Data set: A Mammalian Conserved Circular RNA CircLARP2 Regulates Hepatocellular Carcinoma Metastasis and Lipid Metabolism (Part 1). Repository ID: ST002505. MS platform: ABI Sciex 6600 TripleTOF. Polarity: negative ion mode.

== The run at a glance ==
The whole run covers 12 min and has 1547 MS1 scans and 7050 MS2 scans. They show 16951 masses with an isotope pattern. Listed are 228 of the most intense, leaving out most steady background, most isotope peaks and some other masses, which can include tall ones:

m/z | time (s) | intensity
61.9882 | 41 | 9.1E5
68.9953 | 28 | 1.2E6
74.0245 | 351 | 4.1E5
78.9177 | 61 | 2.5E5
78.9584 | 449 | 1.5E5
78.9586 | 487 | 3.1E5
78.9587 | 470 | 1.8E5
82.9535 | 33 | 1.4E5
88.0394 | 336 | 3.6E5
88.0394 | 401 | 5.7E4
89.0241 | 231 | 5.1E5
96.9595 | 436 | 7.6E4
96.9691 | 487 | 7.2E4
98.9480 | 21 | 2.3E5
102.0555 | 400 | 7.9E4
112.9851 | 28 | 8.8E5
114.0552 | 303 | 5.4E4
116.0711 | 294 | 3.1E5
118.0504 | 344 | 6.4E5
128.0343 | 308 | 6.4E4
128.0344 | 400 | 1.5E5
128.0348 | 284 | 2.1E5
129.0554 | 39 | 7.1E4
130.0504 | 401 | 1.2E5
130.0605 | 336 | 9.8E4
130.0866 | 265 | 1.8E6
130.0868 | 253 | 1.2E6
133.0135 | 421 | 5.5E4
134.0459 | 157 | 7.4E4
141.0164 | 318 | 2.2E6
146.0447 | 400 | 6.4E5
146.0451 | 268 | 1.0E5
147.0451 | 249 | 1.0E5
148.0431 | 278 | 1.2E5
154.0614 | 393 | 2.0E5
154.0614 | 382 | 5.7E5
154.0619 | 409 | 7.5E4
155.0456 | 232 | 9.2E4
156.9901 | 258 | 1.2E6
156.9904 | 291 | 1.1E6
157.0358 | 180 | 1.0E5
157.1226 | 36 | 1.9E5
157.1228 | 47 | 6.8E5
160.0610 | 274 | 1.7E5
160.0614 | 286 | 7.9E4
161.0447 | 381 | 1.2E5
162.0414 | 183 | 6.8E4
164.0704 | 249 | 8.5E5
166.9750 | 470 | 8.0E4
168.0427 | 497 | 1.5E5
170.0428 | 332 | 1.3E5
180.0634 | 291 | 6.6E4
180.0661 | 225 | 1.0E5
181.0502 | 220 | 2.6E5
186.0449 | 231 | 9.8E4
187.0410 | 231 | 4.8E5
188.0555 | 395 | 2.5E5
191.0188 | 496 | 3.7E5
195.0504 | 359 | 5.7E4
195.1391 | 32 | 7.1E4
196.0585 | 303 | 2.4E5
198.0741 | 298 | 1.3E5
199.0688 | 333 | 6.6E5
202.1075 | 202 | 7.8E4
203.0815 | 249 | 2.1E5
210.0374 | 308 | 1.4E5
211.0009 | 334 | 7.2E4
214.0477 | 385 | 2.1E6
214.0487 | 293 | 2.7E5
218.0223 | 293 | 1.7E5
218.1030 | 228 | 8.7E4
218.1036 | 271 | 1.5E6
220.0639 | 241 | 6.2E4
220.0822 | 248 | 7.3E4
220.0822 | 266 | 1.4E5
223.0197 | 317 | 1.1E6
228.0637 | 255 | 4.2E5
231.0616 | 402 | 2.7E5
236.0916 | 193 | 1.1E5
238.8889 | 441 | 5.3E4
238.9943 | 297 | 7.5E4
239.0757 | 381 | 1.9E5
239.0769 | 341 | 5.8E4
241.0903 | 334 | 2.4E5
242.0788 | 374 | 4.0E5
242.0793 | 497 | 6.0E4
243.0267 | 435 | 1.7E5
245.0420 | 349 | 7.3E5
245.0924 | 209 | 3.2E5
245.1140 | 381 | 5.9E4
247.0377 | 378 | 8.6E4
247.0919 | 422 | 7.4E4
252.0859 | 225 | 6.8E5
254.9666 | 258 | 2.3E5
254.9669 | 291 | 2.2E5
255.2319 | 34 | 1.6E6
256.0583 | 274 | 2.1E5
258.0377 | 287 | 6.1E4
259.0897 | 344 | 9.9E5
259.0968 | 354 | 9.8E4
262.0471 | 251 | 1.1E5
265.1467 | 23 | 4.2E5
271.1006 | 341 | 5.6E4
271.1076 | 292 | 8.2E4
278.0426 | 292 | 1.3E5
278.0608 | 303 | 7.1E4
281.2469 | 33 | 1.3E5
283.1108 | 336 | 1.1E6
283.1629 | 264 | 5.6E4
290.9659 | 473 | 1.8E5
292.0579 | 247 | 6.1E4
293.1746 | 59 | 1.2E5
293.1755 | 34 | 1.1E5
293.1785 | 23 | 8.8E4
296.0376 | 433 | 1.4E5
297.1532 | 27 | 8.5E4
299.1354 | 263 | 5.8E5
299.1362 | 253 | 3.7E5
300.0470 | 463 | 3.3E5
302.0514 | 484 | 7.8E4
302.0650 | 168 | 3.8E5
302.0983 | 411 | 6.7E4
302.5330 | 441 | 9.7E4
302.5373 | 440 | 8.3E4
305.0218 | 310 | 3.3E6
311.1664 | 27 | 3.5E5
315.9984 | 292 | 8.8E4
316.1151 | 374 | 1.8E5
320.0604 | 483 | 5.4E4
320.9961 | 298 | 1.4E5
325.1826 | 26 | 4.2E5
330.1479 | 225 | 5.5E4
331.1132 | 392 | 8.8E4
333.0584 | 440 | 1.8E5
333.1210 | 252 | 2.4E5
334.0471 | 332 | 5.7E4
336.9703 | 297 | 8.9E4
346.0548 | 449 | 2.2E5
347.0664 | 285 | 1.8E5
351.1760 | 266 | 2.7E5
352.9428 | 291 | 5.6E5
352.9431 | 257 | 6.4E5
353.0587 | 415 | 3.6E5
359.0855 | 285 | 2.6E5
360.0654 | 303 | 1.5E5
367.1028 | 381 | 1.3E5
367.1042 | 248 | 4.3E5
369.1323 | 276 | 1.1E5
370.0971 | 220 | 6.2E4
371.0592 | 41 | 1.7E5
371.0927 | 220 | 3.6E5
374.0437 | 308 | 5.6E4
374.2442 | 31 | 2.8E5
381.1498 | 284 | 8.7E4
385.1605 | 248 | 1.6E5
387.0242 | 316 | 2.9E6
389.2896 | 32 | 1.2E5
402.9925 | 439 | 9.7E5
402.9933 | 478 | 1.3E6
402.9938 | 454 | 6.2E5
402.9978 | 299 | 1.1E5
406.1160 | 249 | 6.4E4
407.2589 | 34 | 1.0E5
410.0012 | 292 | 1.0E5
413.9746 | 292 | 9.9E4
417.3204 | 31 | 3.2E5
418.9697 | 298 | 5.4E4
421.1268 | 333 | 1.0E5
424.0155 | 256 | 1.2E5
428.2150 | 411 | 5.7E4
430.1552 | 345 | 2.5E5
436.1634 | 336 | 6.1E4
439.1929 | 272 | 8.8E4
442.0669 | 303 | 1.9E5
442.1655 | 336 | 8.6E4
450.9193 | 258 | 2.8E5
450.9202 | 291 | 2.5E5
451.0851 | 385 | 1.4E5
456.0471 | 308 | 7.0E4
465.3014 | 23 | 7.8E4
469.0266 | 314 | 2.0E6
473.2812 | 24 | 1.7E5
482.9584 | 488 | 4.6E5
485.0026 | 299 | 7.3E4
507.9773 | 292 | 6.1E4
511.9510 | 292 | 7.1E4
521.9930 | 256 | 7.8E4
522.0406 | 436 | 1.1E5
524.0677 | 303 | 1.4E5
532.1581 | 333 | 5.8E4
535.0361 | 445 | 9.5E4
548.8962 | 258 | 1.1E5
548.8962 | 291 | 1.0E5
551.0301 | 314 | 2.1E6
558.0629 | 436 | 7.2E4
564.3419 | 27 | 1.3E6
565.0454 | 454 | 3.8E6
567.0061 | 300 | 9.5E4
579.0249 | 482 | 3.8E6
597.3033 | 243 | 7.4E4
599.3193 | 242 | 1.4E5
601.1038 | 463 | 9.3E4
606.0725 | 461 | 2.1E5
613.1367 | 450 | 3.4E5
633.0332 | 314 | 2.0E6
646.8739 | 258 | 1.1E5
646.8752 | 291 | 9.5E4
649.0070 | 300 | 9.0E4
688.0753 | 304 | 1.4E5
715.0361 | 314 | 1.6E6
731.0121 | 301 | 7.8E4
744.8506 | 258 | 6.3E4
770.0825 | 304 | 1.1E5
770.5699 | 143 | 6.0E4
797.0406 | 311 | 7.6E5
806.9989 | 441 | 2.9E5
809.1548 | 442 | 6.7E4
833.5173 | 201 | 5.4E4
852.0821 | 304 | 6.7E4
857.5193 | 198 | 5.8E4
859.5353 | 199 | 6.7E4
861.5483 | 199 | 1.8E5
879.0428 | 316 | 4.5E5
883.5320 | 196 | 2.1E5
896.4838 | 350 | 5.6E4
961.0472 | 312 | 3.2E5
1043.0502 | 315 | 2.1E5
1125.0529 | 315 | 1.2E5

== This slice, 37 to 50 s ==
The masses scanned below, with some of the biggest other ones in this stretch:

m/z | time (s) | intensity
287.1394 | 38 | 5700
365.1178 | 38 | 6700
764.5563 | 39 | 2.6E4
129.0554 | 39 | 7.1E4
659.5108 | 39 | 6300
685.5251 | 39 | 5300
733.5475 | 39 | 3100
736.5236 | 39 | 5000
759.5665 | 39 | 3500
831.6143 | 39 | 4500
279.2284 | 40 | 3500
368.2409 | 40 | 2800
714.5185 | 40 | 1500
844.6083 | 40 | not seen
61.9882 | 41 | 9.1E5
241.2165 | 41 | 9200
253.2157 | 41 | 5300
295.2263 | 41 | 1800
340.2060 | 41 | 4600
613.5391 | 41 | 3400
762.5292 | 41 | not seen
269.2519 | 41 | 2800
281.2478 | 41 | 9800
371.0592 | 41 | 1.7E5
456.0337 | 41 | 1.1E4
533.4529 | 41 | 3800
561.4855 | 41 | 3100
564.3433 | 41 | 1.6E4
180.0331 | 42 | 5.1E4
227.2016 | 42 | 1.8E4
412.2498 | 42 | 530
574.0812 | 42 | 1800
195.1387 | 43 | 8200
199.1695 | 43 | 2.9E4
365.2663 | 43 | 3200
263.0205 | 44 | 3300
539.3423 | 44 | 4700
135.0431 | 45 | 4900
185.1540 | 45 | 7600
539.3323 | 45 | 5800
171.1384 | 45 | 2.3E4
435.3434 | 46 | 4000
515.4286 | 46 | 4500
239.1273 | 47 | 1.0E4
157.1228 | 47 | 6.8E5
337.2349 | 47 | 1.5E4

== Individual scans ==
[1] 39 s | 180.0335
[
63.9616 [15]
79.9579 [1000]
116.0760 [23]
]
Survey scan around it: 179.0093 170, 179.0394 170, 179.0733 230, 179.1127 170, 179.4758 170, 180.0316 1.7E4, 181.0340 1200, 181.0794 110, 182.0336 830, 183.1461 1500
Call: C5H10NO4S-; most likely C5H11NO4S as [M-H]-. No structure assigned. Confidence 0.99.
Structure candidates for C5H11NO4S [M-H]-, most likely first: Acamprosate, CC(=O)NCCCS(=O)(=O)O (14%); CC(C)C(N)C(=O)S(=O)(=O)O (in silico) (13%); diethylamino(oxo)methanesulfonic acid, CCN(CC)C(=O)S(=O)(=O)O (7%); none of these (66%)

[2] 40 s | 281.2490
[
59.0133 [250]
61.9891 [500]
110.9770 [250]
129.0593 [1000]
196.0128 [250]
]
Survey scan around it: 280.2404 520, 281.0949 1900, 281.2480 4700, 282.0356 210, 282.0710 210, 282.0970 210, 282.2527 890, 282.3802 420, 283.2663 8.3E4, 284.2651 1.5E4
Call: Ion formula probably C18H33O2-. This scan alone may not settle the call.

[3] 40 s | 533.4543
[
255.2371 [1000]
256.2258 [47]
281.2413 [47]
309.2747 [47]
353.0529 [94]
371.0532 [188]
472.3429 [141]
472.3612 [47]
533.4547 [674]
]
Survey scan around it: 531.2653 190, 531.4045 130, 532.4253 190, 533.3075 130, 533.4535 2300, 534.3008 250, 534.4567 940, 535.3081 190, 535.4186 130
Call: Ion formula probably C34H61O4-. This scan alone may not settle the call. Much of the strong signal is not assigned to this ion.

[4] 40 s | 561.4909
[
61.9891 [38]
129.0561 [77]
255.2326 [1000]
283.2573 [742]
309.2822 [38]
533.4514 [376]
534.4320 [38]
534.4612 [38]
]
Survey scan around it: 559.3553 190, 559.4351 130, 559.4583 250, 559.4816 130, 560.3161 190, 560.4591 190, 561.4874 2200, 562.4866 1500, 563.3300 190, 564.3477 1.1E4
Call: Ion formula probably C36H65O4-. This scan alone may not settle the call.

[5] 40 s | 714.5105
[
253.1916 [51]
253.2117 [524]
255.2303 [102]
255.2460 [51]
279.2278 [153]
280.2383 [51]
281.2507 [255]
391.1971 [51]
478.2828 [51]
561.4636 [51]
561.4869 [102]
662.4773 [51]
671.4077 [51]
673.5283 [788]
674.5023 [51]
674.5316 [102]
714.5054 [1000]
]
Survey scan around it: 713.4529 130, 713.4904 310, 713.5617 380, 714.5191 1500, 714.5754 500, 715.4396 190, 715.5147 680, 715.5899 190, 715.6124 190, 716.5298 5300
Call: Ion formula probably C39H73NO8P-. Much of the strong signal is not assigned to this ion.

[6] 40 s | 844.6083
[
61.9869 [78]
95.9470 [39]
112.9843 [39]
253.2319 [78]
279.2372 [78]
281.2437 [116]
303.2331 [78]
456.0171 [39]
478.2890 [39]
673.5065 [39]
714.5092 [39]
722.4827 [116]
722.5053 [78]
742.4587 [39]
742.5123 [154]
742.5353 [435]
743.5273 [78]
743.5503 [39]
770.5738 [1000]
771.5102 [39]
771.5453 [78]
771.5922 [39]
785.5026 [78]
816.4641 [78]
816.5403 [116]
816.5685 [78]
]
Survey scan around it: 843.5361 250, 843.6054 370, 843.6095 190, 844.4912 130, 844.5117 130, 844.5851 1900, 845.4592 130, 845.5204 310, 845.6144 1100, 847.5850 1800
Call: Ion formula probably C46H87NO10P-. Confidence 0.87. Class: Glycerophospholipids.
Peak formulas, by exact mass: 816.5685 = C44H83NO10P- (C2H4 lost); 743.5273 = C41H76O9P-; 742.5353 = C41H77NO8P-; 742.5123 = C44H73NO6P-; 303.2331 = C20H31O2-

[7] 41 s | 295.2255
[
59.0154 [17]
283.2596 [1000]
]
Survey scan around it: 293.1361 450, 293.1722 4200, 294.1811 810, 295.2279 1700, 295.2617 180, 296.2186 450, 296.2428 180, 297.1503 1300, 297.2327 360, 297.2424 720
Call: Ion formula probably C18H31O3-. This scan alone may not settle the call. Much of the strong signal is not assigned to this ion.

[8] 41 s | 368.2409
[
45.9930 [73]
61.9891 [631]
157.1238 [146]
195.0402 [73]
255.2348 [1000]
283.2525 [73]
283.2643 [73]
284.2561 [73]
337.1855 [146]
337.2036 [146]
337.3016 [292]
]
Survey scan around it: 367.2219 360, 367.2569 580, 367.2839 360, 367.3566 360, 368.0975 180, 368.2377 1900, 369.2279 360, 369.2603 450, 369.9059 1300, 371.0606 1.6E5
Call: Candidate ion formulas, none certain: C20H34NO5-, score 0.18. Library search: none.

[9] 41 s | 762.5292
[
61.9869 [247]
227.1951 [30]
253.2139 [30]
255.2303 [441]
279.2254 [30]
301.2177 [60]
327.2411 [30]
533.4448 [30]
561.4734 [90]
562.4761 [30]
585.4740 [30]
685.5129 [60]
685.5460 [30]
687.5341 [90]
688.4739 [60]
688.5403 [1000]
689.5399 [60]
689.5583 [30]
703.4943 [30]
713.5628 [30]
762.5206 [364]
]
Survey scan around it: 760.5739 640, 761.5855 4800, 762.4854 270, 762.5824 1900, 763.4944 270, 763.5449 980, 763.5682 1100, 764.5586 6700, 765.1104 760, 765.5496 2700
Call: Ion formula probably C40H77NO10P-. This ion alone may not settle the call. Confidence 0.74.
Peak formulas, by exact mass: 762.5206 = precursor; 687.5341 = C39H76O7P- (CHNO3 lost); 561.4734 = C32H65O7-; 301.2177 = C20H29O2-

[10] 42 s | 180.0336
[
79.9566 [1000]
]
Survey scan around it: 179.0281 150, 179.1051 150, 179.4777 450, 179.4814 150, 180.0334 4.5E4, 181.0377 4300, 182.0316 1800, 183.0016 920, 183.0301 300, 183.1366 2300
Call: C5H10NO4S-; most likely C5H11NO4S as [M-H]-. No structure assigned. This scan alone may not settle the call. Confidence 0.92.
Structure candidates for C5H11NO4S [M-H]-, most likely first: Acamprosate, CC(=O)NCCCS(=O)(=O)O (13%); CC(C)C(N)C(=O)S(=O)(=O)O (in silico) (12%); diethylamino(oxo)methanesulfonic acid, CCN(CC)C(=O)S(=O)(=O)O (6%); none of these (69%)

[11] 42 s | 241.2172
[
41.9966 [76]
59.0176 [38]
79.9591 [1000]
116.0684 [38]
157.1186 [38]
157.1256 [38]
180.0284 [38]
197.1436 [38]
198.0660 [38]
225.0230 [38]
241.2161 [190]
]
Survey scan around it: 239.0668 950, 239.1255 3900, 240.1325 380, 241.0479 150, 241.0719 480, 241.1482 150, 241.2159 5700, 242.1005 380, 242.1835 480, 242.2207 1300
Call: Ion formula probably C15H29O2-. This scan alone may not settle the call. Much of the strong signal is not assigned to this ion.

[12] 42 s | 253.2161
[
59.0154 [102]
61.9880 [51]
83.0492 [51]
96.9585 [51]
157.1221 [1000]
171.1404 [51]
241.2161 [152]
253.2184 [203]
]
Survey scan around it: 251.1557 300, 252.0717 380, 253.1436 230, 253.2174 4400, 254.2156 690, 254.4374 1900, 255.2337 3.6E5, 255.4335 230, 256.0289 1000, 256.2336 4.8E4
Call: Tentatively the lipid FA 16:1 (C16H30O2, [M-H]-). This scan alone may not settle the call. Confidence 0.60.
Peak formulas, by exact mass: 253.2184 = precursor; 171.1404 = C10H19O2- (C6H10 lost); 157.1221 = C9H17O2- (C7H12 lost); 83.0492 = C5H7O-

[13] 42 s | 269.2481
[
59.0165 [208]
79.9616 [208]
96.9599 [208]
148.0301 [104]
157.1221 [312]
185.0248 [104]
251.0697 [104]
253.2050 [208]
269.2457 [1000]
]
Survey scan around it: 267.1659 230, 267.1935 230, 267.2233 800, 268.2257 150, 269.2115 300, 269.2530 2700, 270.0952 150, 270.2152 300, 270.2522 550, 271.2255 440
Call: Ion formula probably C17H33O2-.

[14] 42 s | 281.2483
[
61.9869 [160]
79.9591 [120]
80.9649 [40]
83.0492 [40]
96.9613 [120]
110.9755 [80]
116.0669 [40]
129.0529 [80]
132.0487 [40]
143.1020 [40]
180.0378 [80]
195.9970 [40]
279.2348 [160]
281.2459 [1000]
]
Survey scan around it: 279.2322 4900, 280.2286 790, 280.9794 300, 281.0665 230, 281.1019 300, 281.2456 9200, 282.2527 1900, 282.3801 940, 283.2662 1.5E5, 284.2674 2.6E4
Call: Ion formula probably C18H33O2-. This scan alone may not settle the call.

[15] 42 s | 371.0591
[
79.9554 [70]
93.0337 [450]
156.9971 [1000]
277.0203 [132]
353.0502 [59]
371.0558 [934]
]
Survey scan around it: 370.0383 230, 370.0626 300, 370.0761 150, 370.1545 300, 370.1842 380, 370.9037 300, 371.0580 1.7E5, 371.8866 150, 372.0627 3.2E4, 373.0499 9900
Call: Tentatively 2-[hydroxy-bis(4-hydroxyphenyl)methyl]benzenesulfonic acid, O=S(=O)(O)c1ccccc1C(O)(c1ccc(O)cc1)c1ccc(O)cc1 (C19H16O6S, [M-H]-). Confidence 0.59.
Peak formulas, by exact mass: 371.0558 = precursor; 353.0502 = C19H13O5S- (H2O lost); 156.9971 = C6H5O3S-; 93.0337 = C6H5O-
Structure candidates for C19H16O6S [M-H]-, most likely first: 2-[hydroxy-bis(4-hydroxyphenyl)methyl]benzenesulfonic acid, O=S(=O)(O)c1ccccc1C(O)(c1ccc(O)cc1)c1ccc(O)cc1 (59%); none of these (41%)

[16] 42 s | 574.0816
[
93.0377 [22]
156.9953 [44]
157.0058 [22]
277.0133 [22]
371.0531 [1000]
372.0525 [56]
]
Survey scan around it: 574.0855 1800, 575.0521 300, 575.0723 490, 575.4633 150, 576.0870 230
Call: Candidate ion formulas, none certain: C22H24NO15S-, score 0.16. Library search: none.

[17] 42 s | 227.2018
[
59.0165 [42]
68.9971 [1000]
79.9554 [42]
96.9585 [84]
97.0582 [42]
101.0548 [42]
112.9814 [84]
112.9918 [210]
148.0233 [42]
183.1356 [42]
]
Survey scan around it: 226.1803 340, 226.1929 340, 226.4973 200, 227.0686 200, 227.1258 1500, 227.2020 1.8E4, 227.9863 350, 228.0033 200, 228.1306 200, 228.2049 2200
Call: Ion formula probably C14H27O2-.

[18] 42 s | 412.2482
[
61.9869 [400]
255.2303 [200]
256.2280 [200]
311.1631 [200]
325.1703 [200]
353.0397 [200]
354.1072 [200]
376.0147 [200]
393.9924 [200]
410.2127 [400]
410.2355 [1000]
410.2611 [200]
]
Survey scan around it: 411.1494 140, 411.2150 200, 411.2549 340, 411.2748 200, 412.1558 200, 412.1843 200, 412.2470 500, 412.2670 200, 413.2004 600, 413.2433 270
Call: Ion formula probably C20H39NNaO4S-. This ion alone may not settle the call. The spectrum may be mixed.

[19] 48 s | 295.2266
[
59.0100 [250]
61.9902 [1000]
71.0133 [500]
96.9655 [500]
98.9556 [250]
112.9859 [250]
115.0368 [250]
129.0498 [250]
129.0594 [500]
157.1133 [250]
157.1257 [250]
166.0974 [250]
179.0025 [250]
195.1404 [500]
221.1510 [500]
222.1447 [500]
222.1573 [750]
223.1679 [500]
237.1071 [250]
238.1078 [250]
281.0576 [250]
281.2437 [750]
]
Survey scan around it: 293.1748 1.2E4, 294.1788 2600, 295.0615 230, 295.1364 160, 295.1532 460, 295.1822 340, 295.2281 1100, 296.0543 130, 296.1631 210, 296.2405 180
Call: Ion formula probably C18H31O3-. This scan alone may not settle the call. Much of the strong signal is not assigned to this ion. The spectrum may be mixed.

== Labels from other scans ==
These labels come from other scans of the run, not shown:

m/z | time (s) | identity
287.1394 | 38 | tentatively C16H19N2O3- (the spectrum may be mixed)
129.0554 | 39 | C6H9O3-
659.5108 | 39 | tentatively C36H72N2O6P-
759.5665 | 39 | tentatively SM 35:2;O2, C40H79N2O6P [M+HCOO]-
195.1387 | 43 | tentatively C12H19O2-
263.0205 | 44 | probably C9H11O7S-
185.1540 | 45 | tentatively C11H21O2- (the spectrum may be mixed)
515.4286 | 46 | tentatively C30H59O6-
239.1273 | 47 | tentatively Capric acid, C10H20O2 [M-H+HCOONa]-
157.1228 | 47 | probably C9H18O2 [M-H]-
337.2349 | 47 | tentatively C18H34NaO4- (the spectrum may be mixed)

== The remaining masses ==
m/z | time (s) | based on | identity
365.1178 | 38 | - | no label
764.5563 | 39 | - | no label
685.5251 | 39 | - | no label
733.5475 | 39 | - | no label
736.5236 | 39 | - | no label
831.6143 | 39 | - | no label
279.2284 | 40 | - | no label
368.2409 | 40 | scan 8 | no label
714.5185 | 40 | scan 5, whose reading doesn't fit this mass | no label
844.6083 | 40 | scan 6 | tentatively C46H87NO10P- (not in the survey scan, so doubtful)
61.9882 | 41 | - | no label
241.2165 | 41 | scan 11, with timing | C15H29O2-, probably an in-source fragment of the molecule that gives 253.2157 (tentatively FA 16:1)
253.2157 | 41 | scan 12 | tentatively FA 16:1, C16H30O2 [M-H]-
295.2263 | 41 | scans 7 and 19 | tentatively C18H31O3- (the spectrum may be mixed)
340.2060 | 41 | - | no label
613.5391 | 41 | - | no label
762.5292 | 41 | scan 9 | tentatively C40H77NO10P- (not in the survey scan, so doubtful)
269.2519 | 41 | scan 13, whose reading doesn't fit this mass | no label
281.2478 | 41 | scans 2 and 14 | tentatively C18H33O2-
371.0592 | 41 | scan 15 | tentatively 2-[hydroxy-bis(4-hydroxyphenyl)methyl]benzenesulfonic acid, C19H16O6S [M-H]-, usually a lab contaminant
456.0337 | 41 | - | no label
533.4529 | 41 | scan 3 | tentatively C34H61O4- (the spectrum may be mixed)
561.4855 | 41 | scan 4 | tentatively C36H65O4-
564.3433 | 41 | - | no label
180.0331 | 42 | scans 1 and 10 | probably C5H11NO4S [M-H]-
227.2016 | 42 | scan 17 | tentatively C14H27O2-
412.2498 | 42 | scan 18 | tentatively C20H39NNaO4S- (the spectrum may be mixed)
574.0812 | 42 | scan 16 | no label
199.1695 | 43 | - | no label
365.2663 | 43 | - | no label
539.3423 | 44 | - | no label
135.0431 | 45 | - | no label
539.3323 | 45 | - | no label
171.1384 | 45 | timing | probably [M-H]- of the molecule that gives 239.1273 (tentatively Capric acid)
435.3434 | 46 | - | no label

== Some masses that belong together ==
- At 41 s, 2 masses probably come from one molecule, tentatively FA 16:1 (C16H30O2): 253.2157 [M-H]- and 241.2165 fragment.
- At 47 s, 2 masses probably come from one molecule, tentatively Capric acid (C10H20O2): 239.1273 [M-H+HCOONa]- and 171.1384 [M-H]-.